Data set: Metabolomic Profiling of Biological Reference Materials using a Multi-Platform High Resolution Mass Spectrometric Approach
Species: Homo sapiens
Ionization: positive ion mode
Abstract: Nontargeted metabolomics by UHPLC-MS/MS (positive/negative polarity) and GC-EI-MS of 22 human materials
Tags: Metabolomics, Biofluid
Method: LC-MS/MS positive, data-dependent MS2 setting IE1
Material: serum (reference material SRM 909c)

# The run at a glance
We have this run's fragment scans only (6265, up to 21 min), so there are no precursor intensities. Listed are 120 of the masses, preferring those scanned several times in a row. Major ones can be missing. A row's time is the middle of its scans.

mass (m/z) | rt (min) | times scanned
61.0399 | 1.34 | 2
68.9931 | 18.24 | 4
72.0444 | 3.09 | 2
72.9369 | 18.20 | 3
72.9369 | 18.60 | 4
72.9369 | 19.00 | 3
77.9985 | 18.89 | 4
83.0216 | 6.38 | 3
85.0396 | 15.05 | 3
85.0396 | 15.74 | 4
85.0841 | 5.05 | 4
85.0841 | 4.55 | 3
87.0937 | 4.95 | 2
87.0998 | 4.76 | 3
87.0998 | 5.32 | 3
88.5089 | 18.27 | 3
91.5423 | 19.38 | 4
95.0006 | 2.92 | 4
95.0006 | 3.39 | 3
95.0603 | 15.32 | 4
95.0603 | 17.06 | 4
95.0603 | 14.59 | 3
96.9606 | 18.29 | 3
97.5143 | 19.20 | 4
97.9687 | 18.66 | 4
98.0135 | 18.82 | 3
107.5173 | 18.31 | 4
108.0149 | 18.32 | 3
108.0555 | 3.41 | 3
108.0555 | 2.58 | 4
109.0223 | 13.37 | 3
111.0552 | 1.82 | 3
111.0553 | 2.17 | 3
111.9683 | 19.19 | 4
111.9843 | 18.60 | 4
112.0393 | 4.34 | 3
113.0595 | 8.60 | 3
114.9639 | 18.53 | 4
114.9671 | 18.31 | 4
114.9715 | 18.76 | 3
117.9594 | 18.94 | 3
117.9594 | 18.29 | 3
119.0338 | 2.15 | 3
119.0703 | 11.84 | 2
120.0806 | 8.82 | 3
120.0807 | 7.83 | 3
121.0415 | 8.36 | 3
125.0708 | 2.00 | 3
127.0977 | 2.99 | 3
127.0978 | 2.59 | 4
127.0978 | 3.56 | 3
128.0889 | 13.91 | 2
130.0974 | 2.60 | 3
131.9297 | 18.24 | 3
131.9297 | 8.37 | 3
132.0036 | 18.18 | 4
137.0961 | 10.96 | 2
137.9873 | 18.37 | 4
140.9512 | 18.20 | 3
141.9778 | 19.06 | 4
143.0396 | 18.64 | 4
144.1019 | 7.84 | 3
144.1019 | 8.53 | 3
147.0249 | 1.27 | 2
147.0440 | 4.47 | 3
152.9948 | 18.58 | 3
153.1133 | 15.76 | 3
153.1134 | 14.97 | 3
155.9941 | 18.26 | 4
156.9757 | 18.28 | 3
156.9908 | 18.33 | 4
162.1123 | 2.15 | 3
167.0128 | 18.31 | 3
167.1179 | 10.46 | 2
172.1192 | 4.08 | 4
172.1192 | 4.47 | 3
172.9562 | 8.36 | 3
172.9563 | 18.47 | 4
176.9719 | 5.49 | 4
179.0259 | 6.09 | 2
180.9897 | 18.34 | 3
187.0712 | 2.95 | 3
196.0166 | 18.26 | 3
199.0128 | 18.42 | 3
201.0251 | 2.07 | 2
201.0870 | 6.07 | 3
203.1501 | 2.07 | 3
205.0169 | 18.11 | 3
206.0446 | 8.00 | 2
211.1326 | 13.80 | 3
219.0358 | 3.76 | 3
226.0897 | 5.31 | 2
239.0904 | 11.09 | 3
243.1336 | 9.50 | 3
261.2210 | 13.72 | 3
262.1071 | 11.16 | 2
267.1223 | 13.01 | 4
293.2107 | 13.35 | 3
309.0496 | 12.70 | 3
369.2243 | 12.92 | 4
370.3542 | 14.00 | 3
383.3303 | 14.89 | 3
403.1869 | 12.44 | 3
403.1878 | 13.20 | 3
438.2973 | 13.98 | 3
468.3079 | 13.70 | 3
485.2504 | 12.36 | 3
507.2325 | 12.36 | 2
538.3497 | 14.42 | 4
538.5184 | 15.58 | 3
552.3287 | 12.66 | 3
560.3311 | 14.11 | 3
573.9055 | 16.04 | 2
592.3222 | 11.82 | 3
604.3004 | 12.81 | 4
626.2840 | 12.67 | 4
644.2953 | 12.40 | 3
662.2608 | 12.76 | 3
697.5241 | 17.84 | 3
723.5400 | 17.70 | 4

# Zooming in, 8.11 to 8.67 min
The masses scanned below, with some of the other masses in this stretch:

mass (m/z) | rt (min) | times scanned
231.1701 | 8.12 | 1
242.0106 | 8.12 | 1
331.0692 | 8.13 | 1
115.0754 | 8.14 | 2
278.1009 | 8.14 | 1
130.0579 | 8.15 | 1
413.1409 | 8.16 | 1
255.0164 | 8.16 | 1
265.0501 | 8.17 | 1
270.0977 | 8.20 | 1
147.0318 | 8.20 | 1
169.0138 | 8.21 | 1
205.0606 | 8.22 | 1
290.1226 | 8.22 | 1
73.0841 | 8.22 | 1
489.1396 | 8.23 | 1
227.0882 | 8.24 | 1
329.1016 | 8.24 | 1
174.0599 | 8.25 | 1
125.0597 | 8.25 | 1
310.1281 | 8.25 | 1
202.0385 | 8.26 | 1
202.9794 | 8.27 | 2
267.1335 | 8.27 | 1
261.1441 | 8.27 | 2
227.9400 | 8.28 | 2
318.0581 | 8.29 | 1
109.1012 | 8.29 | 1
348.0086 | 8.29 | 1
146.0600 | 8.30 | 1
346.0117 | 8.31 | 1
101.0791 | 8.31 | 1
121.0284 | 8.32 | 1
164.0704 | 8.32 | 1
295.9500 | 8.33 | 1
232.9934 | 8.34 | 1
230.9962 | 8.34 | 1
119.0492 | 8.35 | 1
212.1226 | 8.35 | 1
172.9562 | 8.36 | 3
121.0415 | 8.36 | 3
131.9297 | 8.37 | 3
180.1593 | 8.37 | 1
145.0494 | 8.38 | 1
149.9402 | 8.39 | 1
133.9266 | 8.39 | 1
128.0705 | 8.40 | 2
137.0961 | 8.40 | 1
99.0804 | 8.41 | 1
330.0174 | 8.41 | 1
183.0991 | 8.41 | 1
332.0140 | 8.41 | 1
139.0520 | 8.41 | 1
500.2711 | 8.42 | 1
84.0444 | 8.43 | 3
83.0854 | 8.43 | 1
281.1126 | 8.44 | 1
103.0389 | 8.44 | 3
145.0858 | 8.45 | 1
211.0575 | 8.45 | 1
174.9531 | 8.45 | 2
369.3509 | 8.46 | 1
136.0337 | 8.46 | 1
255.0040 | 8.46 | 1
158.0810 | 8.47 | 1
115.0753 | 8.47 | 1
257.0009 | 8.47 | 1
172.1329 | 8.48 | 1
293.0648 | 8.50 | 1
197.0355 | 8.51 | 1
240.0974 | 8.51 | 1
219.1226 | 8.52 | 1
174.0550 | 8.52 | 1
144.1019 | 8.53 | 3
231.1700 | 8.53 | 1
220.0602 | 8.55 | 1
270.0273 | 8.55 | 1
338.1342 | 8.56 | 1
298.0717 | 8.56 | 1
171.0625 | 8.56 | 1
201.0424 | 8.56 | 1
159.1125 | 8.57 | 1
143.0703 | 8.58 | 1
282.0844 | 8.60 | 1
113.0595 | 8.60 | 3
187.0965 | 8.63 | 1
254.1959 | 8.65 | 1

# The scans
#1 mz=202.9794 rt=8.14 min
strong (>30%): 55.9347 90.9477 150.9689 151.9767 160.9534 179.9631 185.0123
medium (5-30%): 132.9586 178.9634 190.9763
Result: Likely inorganic or metal-containing ion.

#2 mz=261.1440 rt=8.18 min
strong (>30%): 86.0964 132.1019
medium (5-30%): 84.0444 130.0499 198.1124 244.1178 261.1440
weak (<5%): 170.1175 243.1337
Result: C11H20N2O5, seen as [M+H]+. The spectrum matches gamma-Glutamylleucine, CC(C)CC(N=C(O)CCC(N)C(=O)O)C(=O)O (MSI level 2). A positional isomer or stereoisomer could give the same spectrum.
Fragment ions:
261.1440 = precursor
244.1178 = C11H18NO5+ (loss of NH3)
243.1337 = C11H19N2O4+ (loss of H2O)
198.1124 = C10H16NO3+ (loss of CH5NO2)
170.1175 = C9H16NO2+ (loss of C2H5NO3)
132.1019 = C6H14NO2+ (loss of C5H7NO3)
130.0499 = C5H8NO3+ (loss of C6H13NO2)
86.0964 = C5H12N+ (loss of C6H9NO5)
84.0444 = C4H6NO+ (loss of C7H15NO4)

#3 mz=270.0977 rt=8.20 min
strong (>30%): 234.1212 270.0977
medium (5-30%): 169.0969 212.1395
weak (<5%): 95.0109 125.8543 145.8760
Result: C10H18ClN3NaO2+; most likely C10H18ClN3O2 as [M+Na]+. No structure assigned. Class: Carboxylic acids and derivatives.
Fragment ions:
270.0977 = precursor
234.1212 = C10H17N3NaO2+ (loss of HCl)
212.1395 = C10H18N3O2+ (loss of ClNa)
169.0969 = C8H13N2O2+ (loss of C2H5ClNNa)

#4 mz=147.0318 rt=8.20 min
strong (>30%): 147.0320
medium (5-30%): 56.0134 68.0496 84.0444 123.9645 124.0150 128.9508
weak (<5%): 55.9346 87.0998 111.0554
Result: Precursor loses HCl to 111.0554. Fragments with one fitting formula: 111.0554 C5H7N2O+, 84.0444 C4H6NO+, 68.0496 C4H6N+, 56.0134 C2H2NO+.

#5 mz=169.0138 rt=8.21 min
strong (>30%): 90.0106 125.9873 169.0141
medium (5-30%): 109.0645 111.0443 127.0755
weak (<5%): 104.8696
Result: Not annotated.

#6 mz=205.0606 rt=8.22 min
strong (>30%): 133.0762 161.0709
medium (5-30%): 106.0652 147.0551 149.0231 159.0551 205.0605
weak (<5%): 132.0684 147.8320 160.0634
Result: The ion is C10H9N2O3+.
Chance of each structure for C10H8N2O3 [M+H]+:
2-(2-oxoquinoxalin-1-yl)acetic acid, O=C(O)Cn1c(=O)cnc2ccccc21 (0.45)
3a,5-dihydro-3H-[1,3]oxazolo[3,4-a]quinoxaline-1,4-dione, O=C1Nc2ccccc2N2C(=O)OCC12 (0.08)
something else (0.47)
Fragment ions:
205.0605 = precursor
161.0709 = C9H9N2O+ (loss of CO2)
159.0551 = C9H7N2O+ (loss of CH2O2)
149.0231 = C8H5O3+ (loss of C2H4N2)
147.0551 = C8H7N2O+ (loss of C2H2O2)
133.0762 = C8H9N2+ (loss of C2O3)
106.0652 = C7H8N+ (loss of C3HNO3)

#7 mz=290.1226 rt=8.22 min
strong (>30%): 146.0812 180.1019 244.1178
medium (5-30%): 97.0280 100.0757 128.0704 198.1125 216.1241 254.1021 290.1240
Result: Tentative composition C12H20NO7+. Class: Carboxylic acids and derivatives.
Chance of each structure for C12H19NO7 [M+H]+:
O=CCCCC(NC(CCCC(=O)O)C(=O)O)C(=O)O (in silico) (0.08)
O=C(O)CCCC(NCCCCC(=O)C(=O)O)C(=O)O (in silico) (0.03)
something else (0.89)
Fragment ions:
290.1240 = precursor
254.1021 = C12H16NO5+ (loss of 2 H2O)
244.1178 = C11H18NO5+ (loss of CH2O2)
198.1125 = C10H16NO3+ (loss of C2H4O4)
180.1019 = C10H14NO2+ (loss of C2H6O5)
146.0812 = C6H12NO3+ (loss of C6H8O4)
128.0704 = C6H10NO2+ (loss of C6H10O5)
100.0757 = C5H10NO+ (loss of C7H10O6)
97.0280 = C5H5O2+ (loss of C7H15NO5)

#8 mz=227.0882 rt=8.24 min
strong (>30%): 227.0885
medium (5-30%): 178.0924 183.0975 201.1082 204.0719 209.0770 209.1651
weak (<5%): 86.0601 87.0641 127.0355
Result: Precursor loses H2O to 209.0770, CO2 to 183.0975.

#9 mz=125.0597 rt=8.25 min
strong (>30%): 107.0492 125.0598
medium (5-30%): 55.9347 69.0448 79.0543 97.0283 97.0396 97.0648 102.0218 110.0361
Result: C7H9O2+; most likely C7H8O2 as [M+H]+. No structure assigned.
Fragment ions:
125.0598 = precursor
110.0361 = C6H6O2+•
107.0492 = C7H7O+ (loss of H2O)
97.0648 = C6H9O+ (loss of CO)
97.0283 = C5H5O2+ (loss of C2H4)
79.0543 = C6H7+ (loss of CH2O2)

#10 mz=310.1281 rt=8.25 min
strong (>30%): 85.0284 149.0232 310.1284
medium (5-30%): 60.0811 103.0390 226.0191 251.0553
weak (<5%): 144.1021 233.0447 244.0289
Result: C15H20NO6+; most likely C15H19NO6 as [M+H]+. No structure assigned. Class: Benzene and substituted derivatives.
Chance of each structure for C15H19NO6 [M+H]+:
C[N+](C)(C)CC(CC(=O)[O-])OC(=O)c1ccccc1C(=O)O (in silico) (0.17)
something else (0.83)
Fragment ions:
310.1284 = precursor
251.0553 = C12H11O6+ (loss of C3H9N)
233.0447 = C12H9O5+
149.0232 = C8H5O3+ (loss of C7H15NO3)
144.1021 = C7H14NO2+ (loss of C8H6O4)
103.0390 = C4H7O3+
85.0284 = C4H5O2+
60.0811 = C3H10N+

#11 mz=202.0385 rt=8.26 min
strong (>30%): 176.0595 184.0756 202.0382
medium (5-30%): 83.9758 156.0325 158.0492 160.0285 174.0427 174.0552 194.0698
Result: Reads as calcium adduct ion (CaC6H12NO4+).

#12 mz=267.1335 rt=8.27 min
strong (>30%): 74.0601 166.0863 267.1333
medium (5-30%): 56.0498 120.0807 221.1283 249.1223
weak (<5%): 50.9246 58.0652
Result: C13H18N2O4, seen as [M+H]+. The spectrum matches H-Thr-Phe-OH, CC(O)C(N)C(=O)NC(Cc1ccccc1)C(=O)O (MSI level 2). Class: Organic acids and derivatives / Carboxylic acids and derivatives.
Fragment ions:
267.1333 = precursor
221.1283 = C12H17N2O2+ (loss of CH2O2)
166.0863 = C9H12NO2+ (loss of C4H7NO2)
120.0807 = C8H10N+ phenylalanine immonium
74.0601 = C3H8NO+ (loss of C10H11NO3)
58.0652 = C3H8N+
56.0498 = C3H6N+

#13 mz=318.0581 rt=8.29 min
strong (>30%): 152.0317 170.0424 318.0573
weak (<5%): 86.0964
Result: [M+Na]+ of C13H13NO7, probably 2-[(2-carboxybenzoyl)amino]pentanedioic acid, O=C(O)CCC(NC(=O)c1ccccc1C(=O)O)C(=O)O. Class: Carboxylic acids and derivatives.
Chance of each structure for C13H13NO7 [M+Na]+:
2-[(2-carboxybenzoyl)amino]pentanedioic acid, O=C(O)CCC(NC(=O)c1ccccc1C(=O)O)C(=O)O (0.70)
something else (0.30)
Fragment ions:
318.0573 = precursor
170.0424 = C5H9NNaO4+ (loss of C8H4O3)
152.0317 = C5H7NNaO3+ (loss of C8H6O4)

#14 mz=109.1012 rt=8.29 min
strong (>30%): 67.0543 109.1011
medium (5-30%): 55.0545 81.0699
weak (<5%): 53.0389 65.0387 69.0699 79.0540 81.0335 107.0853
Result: The ion is C8H13+. May be an in-source fragment.
Fragment ions:
109.1011 = precursor
81.0699 = C6H9+ (loss of C2H4)
79.0540 = C6H7+ (loss of C2H6)
69.0699 = C5H9+ (loss of C3H4)
67.0543 = C5H7+ (loss of C3H6)
55.0545 = C4H7+ (loss of C4H6)
53.0389 = C4H5+ (loss of C4H8)

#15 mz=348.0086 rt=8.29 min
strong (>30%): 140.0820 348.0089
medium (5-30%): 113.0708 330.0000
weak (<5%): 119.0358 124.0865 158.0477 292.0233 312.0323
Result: Fragments with one fitting formula: 140.0820 C6H10N3O+, 124.0865 C6H10N3+, 113.0708 C5H9N2O+.

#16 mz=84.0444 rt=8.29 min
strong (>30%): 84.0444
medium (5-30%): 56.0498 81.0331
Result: The ion is C4H6NO+. May be an in-source fragment.
Fragment ions:
84.0444 = precursor
56.0498 = C3H6N+ (loss of CO)

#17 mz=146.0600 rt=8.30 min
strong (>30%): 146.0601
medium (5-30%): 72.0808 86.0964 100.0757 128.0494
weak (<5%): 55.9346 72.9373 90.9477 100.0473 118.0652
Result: Tentative composition C9H8NO+.

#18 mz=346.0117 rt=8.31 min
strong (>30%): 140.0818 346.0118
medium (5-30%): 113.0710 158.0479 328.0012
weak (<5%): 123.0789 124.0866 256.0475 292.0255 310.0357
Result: Precursor loses H2O to 328.0012. Fragments with one fitting formula: 140.0818 C6H10N3O+, 124.0866 C6H10N3+, 113.0710 C5H9N2O+.

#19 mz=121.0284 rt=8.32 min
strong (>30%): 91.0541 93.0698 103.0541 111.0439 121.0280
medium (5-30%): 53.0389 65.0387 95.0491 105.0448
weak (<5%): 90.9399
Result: The ion is C7H5O2+.

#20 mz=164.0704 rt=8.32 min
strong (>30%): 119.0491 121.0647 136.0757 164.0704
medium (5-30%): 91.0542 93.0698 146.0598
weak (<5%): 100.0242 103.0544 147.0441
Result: The ion is C9H10NO2+.
Chance of each structure:
Tyrosine, NC(Cc1ccc(O)cc1)C(=O)O as [M+H-H2O]+ (0.16)
O=CNC=Cc1ccc(O)cc1 as [M+H]+ (0.04)
something else (0.80)
Fragment ions:
164.0704 = precursor
146.0598 = C9H8NO+ (loss of H2O)
136.0757 = C8H10NO+ (loss of CO)
121.0647 = C8H9O+ (loss of HNCO)
119.0491 = C8H7O+ (loss of CH3NO)
93.0698 = C7H9+ (loss of C2HNO2)
91.0542 = C7H7+ (loss of C2H3NO2)

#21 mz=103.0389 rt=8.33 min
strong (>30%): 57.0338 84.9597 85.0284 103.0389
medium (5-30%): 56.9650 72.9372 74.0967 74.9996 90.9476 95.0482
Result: C4H7O3+; most likely C4H6O3 as [M+H]+. No structure assigned.
Chance of each structure for C4H6O3 [M+H]+:
Acetoacetic acid, CC(=O)CC(=O)O (0.09)
O=C1CC(O)CO1 (0.06)
3,4-dihydroxybut-3-en-2-one, CC(=O)C(O)=CO (0.05)
something else (0.80)
Fragment ions:
103.0389 = precursor
85.0284 = C4H5O2+ (loss of H2O)
57.0338 = C3H5O+ (loss of CH2O2)

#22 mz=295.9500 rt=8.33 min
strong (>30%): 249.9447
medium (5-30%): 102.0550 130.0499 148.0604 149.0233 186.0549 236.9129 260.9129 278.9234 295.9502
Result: Precursor loses NH3 to 278.9234, CH2O2 to 249.9447.

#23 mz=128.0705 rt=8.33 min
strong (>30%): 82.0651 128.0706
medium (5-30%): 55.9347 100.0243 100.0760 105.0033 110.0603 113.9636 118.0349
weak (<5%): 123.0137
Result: The ion is C6H10NO2+. Class: Carboxylic acids and derivatives.
Fragment ions:
128.0706 = precursor
110.0603 = C6H8NO+ (loss of H2O)
100.0760 = C5H10NO+ (loss of CO)
82.0651 = C5H8N+ (loss of CH2O2)

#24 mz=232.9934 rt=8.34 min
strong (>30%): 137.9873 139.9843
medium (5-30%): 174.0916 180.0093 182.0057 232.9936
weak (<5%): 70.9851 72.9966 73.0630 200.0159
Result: Likely inorganic or metal-containing ion.

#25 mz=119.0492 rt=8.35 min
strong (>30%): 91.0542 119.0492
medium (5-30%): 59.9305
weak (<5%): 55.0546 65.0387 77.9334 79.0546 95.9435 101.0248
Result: Tentative composition C8H7O+.
Fragment ions:
119.0492 = precursor
91.0542 = C7H7+ (loss of CO)

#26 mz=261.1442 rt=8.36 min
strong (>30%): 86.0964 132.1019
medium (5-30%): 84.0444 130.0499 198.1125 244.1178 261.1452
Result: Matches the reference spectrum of gamma-Glutamylleucine. Formula C11H20N2O5, ion [M+H]+, structure CC(C)CC(N=C(O)CCC(N)C(=O)O)C(=O)O. A positional isomer or stereoisomer could give the same spectrum. Belongs to Organic acids and derivatives > Carboxylic acids and derivatives.
Fragment ions:
261.1452 = precursor
244.1178 = C11H18NO5+ (loss of NH3)
198.1125 = C10H16NO3+ (loss of CH5NO2)
132.1019 = C6H14NO2+ (loss of C5H7NO3)
130.0499 = C5H8NO3+ (loss of C6H13NO2)
86.0964 = C5H12N+ (loss of C6H9NO5)
84.0444 = C4H6NO+ (loss of C7H15NO4)

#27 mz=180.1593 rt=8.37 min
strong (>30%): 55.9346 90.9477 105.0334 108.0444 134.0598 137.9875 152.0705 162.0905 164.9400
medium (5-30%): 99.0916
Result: Unknown.

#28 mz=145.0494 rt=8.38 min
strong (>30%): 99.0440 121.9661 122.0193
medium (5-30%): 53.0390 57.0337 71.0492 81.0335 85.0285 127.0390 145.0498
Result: The ion is C6H9O4+.
Fragment ions:
145.0498 = precursor
127.0390 = C6H7O3+ (loss of H2O)
99.0440 = C5H7O2+ (loss of CH2O2)
85.0285 = C4H5O2+ (loss of C2H4O2)
81.0335 = C5H5O+ (loss of CH2O2 + H2O)
71.0492 = C4H7O+ (loss of C2H2O3)
57.0337 = C3H5O+ (loss of C3H4O3)
53.0390 = C4H5+ (loss of C2H4O4)

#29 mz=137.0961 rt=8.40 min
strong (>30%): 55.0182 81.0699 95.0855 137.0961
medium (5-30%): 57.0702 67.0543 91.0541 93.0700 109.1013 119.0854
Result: The ion is C9H13O+.
Fragment ions:
137.0961 = precursor
119.0854 = C9H11+ (loss of H2O)
109.1013 = C8H13+ (loss of CO)
95.0855 = C7H11+ (loss of C2H2O)
93.0700 = C7H9+ (loss of C2H4O)
91.0541 = C7H7+ (loss of C2H6O)
81.0699 = C6H9+ (loss of C3H4O)
67.0543 = C5H7+ (loss of C4H6O)
57.0702 = C4H9+ (loss of C5H4O)
55.0182 = C3H3O+ (loss of C6H10)

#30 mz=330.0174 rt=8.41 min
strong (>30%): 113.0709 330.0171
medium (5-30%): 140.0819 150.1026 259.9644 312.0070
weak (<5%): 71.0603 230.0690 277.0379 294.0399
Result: Precursor loses H2O to 312.0070. Fragments with one fitting formula: 113.0709 C5H9N2O+, 71.0603 C3H7N2+.

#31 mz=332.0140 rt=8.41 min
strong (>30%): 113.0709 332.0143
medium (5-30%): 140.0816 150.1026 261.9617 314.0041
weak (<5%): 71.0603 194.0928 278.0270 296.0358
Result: Precursor loses H2O to 314.0041. Fragments with one fitting formula: 113.0709 C5H9N2O+, 71.0603 C3H7N2+. Tentative formulas, best first: C13H11BrN5O+, score 0.24.

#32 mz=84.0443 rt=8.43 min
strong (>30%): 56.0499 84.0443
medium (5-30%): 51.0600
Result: C4H6NO+; most likely C4H5NO as [M+H]+. No structure assigned. This scan alone may not settle the call.
Fragment ions:
84.0443 = precursor
56.0499 = C3H6N+ (loss of CO)

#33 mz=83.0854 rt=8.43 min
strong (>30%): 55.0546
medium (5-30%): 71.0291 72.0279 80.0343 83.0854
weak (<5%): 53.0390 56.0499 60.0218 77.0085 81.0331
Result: The ion is C6H11+.
Chance of each structure for C6H12O [M+H-H2O]+:
3-Hexen-1-ol, CCC=CCCO (0.20)
1-hexen-3-ol, C=CC(O)CCC (0.08)
Cyclohexanol, OC1CCCCC1 (0.06)
something else (0.66)
Fragment ions:
83.0854 = precursor
55.0546 = C4H7+ (loss of C2H4)
53.0390 = C4H5+ (loss of C2H6)

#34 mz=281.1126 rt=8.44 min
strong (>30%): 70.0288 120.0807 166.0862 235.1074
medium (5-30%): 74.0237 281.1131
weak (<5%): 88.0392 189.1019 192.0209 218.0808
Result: Tentatively beta-aspartyl-phenylalanine, NC(CC(=O)NC(Cc1ccccc1)C(=O)O)C(=O)O (C13H16N2O5, [M+H]+).
Chance of each structure for C13H16N2O5 [M+H]+:
beta-aspartyl-phenylalanine, NC(CC(=O)NC(Cc1ccccc1)C(=O)O)C(=O)O (0.62)
Asp-Phe, NC(CC(=O)O)C(=O)NC(Cc1ccccc1)C(=O)O (0.05)
something else (0.33)
Fragment ions:
281.1131 = precursor
235.1074 = C12H15N2O3+ (loss of CH2O2)
218.0808 = C12H12NO3+ (loss of CH5NO2)
189.1019 = C11H13N2O+ (loss of C2H4O4)
166.0862 = C9H12NO2+ (loss of C4H5NO3)
120.0807 = C8H10N+ (loss of C5H7NO5)
74.0237 = C2H4NO2+
70.0288 = C3H4NO+

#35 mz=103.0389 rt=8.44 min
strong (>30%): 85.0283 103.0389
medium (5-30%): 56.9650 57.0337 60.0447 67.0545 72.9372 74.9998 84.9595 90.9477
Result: C4H7O3+; most likely C4H6O3 as [M+H]+. No structure assigned.
Chance of each structure for C4H6O3 [M+H]+:
Acetoacetic acid, CC(=O)CC(=O)O (0.09)
O=C1CC(O)CO1 (0.06)
3,4-dihydroxybut-3-en-2-one, CC(=O)C(O)=CO (0.05)
something else (0.80)
Fragment ions:
103.0389 = precursor
85.0283 = C4H5O2+ (loss of H2O)
57.0337 = C3H5O+ (loss of CH2O2)

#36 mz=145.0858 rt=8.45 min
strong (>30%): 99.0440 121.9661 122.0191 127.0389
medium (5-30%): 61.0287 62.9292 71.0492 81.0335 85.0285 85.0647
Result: C7H13O3+; most likely C7H12O3 as [M+H]+. No structure assigned.
Chance of each structure for C7H12O3 [M+H]+:
Ethyl levulinate, CCOC(=O)CCC(C)=O (0.37)
6-ethoxyoxan-2-one, CCOC1CCCC(=O)O1 (0.04)
something else (0.59)
Fragment ions:
99.0440 = C5H7O2+ (loss of C2H6O)
85.0647 = C5H9O+ (loss of C2H4O2)
85.0285 = C4H5O2+ (loss of C3H8O)
81.0335 = C5H5O+
71.0492 = C4H7O+ (loss of C3H6O2)
61.0287 = C2H5O2+ (loss of C5H8O)

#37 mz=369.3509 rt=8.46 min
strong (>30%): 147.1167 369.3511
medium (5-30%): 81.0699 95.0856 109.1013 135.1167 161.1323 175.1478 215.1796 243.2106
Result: The ion is C27H45+. Class: Steroids and steroid derivatives.
Fragment ions:
369.3511 = precursor
243.2106 = C18H27+ (loss of C9H18)
215.1796 = C16H23+ (loss of C11H22)
175.1478 = C13H19+ (loss of C14H26)
161.1323 = C12H17+
147.1167 = C11H15+
135.1167 = C10H15+
109.1013 = C8H13+
95.0856 = C7H11+
81.0699 = C6H9+

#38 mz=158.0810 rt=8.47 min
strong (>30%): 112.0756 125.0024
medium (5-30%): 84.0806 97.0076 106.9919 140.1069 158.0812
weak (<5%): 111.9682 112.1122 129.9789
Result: The ion is C7H12NO3+. Class: Carboxylic acids and derivatives. This scan alone may not settle the call.
Chance of each structure:
2-aminoheptanedioic acid, NC(CCCCC(=O)O)C(=O)O as [M+H-H2O]+ (0.17)
5-methyl-6-oxopiperidine-2-carboxylic acid, CC1CCC(C(=O)O)NC1=O as [M+H]+ (0.04)
something else (0.79)
Fragment ions:
158.0812 = precursor
112.0756 = C6H10NO+ (loss of CH2O2)
84.0806 = C5H10N+ (loss of C2H2O3)

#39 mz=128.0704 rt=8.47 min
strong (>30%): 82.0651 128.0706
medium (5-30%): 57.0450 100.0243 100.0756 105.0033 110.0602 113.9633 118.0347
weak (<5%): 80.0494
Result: The ion is C6H10NO2+. Class: Carboxylic acids and derivatives.
Fragment ions:
128.0706 = precursor
110.0602 = C6H8NO+ (loss of H2O)
100.0756 = C5H10NO+ (loss of CO)
82.0651 = C5H8N+ (loss of CH2O2)
80.0494 = C5H6N+ (loss of CH4O2)

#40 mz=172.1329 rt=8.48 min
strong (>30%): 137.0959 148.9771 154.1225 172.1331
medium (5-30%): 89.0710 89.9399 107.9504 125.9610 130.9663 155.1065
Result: [M+H]+ of C9H17NO2, probably gabapentin, NCC1(CC(=O)O)CCCCC1. Class: Carboxylic acids and derivatives.
Chance of each structure for C9H17NO2 [M+H]+:
gabapentin, NCC1(CC(=O)O)CCCCC1 (0.77)
something else (0.23)
Fragment ions:
172.1331 = precursor
155.1065 = C9H15O2+ (loss of NH3)
154.1225 = C9H16NO+ (loss of H2O)
137.0959 = C9H13O+ (loss of H2O + NH3)

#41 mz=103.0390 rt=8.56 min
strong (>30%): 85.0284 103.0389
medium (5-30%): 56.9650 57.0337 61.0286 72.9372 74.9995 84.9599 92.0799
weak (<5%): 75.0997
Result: C4H7O3+; most likely C4H6O3 as [M+H]+. No structure assigned.
Chance of each structure for C4H6O3 [M+H]+:
Acetoacetic acid, CC(=O)CC(=O)O (0.09)
O=C1CC(O)CO1 (0.06)
3,4-dihydroxybut-3-en-2-one, CC(=O)C(O)=CO (0.05)
something else (0.80)
Fragment ions:
103.0389 = precursor
85.0284 = C4H5O2+ (loss of H2O)
61.0286 = C2H5O2+ (loss of C2H2O)
57.0337 = C3H5O+ (loss of CH2O2)

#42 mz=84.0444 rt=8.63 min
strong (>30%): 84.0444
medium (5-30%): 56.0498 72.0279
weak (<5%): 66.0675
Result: C4H6NO+; most likely C4H5NO as [M+H]+. No structure assigned.
Fragment ions:
84.0444 = precursor
56.0498 = C3H6N+ (loss of CO)

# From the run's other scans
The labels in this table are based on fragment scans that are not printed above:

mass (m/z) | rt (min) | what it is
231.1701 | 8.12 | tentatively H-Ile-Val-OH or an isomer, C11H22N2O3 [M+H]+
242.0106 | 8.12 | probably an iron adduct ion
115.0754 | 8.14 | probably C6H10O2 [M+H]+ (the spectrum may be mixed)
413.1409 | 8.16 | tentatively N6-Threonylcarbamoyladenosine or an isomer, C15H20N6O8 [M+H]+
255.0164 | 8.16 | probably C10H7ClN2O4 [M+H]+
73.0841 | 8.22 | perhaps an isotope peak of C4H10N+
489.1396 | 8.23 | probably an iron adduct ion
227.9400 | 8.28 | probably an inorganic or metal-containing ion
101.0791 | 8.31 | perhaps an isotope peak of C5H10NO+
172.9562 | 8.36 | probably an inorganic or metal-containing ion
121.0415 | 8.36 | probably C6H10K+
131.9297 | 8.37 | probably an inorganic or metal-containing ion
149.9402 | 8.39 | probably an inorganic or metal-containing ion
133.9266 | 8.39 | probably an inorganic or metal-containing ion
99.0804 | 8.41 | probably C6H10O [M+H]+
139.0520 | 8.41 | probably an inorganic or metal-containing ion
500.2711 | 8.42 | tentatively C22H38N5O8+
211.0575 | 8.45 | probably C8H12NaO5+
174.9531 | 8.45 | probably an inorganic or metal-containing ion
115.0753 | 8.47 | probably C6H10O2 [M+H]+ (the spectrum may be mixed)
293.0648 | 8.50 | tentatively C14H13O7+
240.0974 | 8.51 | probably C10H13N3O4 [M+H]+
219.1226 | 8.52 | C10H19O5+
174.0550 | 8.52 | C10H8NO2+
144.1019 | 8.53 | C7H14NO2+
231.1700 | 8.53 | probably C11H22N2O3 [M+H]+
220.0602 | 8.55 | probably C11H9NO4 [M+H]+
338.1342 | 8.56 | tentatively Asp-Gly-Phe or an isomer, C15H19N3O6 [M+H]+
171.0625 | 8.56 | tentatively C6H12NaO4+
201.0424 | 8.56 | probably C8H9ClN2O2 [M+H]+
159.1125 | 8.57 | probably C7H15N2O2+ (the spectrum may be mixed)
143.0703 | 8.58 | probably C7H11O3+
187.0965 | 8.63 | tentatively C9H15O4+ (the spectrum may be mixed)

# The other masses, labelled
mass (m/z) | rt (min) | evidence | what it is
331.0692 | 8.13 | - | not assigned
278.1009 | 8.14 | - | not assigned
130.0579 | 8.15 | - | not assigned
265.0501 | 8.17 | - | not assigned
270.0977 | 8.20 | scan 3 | probably C10H18ClN3O2 [M+Na]+
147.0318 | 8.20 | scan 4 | not assigned
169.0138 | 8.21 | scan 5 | not assigned
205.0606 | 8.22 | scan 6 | C10H9N2O3+
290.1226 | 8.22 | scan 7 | tentatively C12H20NO7+
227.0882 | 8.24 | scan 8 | not assigned
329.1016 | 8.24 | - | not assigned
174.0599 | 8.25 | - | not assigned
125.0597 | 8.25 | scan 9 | probably C7H8O2 [M+H]+
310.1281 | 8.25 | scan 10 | probably C15H19NO6 [M+H]+
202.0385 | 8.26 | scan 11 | probably a calcium adduct ion
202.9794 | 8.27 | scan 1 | probably an inorganic or metal-containing ion
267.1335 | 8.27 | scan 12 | putatively H-Thr-Phe-OH, C13H18N2O4 [M+H]+
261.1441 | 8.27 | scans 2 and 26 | putatively gamma-Glutamylleucine or an isomer, C11H20N2O5 [M+H]+
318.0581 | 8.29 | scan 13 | likely 2-[(2-carboxybenzoyl)amino]pentanedioic acid, C13H13NO7 [M+Na]+
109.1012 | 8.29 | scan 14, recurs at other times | C8H13+ (perhaps background, or a peak's tail)
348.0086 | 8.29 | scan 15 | not assigned
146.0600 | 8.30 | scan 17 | tentatively C9H8NO+
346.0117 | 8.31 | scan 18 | not assigned
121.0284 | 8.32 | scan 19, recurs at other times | probably C7H5O2+ (perhaps background, or a peak's tail)
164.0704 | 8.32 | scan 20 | C9H10NO2+
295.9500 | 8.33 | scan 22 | not assigned
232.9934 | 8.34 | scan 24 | probably an inorganic or metal-containing ion
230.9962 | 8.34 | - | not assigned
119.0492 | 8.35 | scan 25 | tentatively C8H7O+
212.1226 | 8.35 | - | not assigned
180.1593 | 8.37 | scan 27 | not assigned
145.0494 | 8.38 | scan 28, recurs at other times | C6H9O4+ (perhaps background, or a peak's tail)
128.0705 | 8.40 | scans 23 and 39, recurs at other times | C6H10NO2+ (perhaps background, or a peak's tail)
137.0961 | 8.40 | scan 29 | C9H13O+
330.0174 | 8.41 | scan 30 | not assigned
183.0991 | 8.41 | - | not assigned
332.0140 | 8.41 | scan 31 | not assigned
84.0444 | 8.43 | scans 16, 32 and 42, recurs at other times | probably C4H5NO [M+H]+ (perhaps background, or a peak's tail)
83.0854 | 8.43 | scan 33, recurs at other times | C6H11+ (perhaps background, or a peak's tail)
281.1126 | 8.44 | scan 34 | tentatively beta-aspartyl-phenylalanine, C13H16N2O5 [M+H]+
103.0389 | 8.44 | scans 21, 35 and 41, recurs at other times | probably C4H6O3 [M+H]+ (perhaps background, or a peak's tail)
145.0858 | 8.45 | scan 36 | probably C7H12O3 [M+H]+
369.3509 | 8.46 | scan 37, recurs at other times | C27H45+ (perhaps background, or a peak's tail)
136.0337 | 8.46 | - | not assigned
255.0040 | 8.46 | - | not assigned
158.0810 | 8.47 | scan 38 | probably C7H12NO3+
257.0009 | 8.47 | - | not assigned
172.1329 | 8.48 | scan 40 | likely gabapentin, C9H17NO2 [M+H]+
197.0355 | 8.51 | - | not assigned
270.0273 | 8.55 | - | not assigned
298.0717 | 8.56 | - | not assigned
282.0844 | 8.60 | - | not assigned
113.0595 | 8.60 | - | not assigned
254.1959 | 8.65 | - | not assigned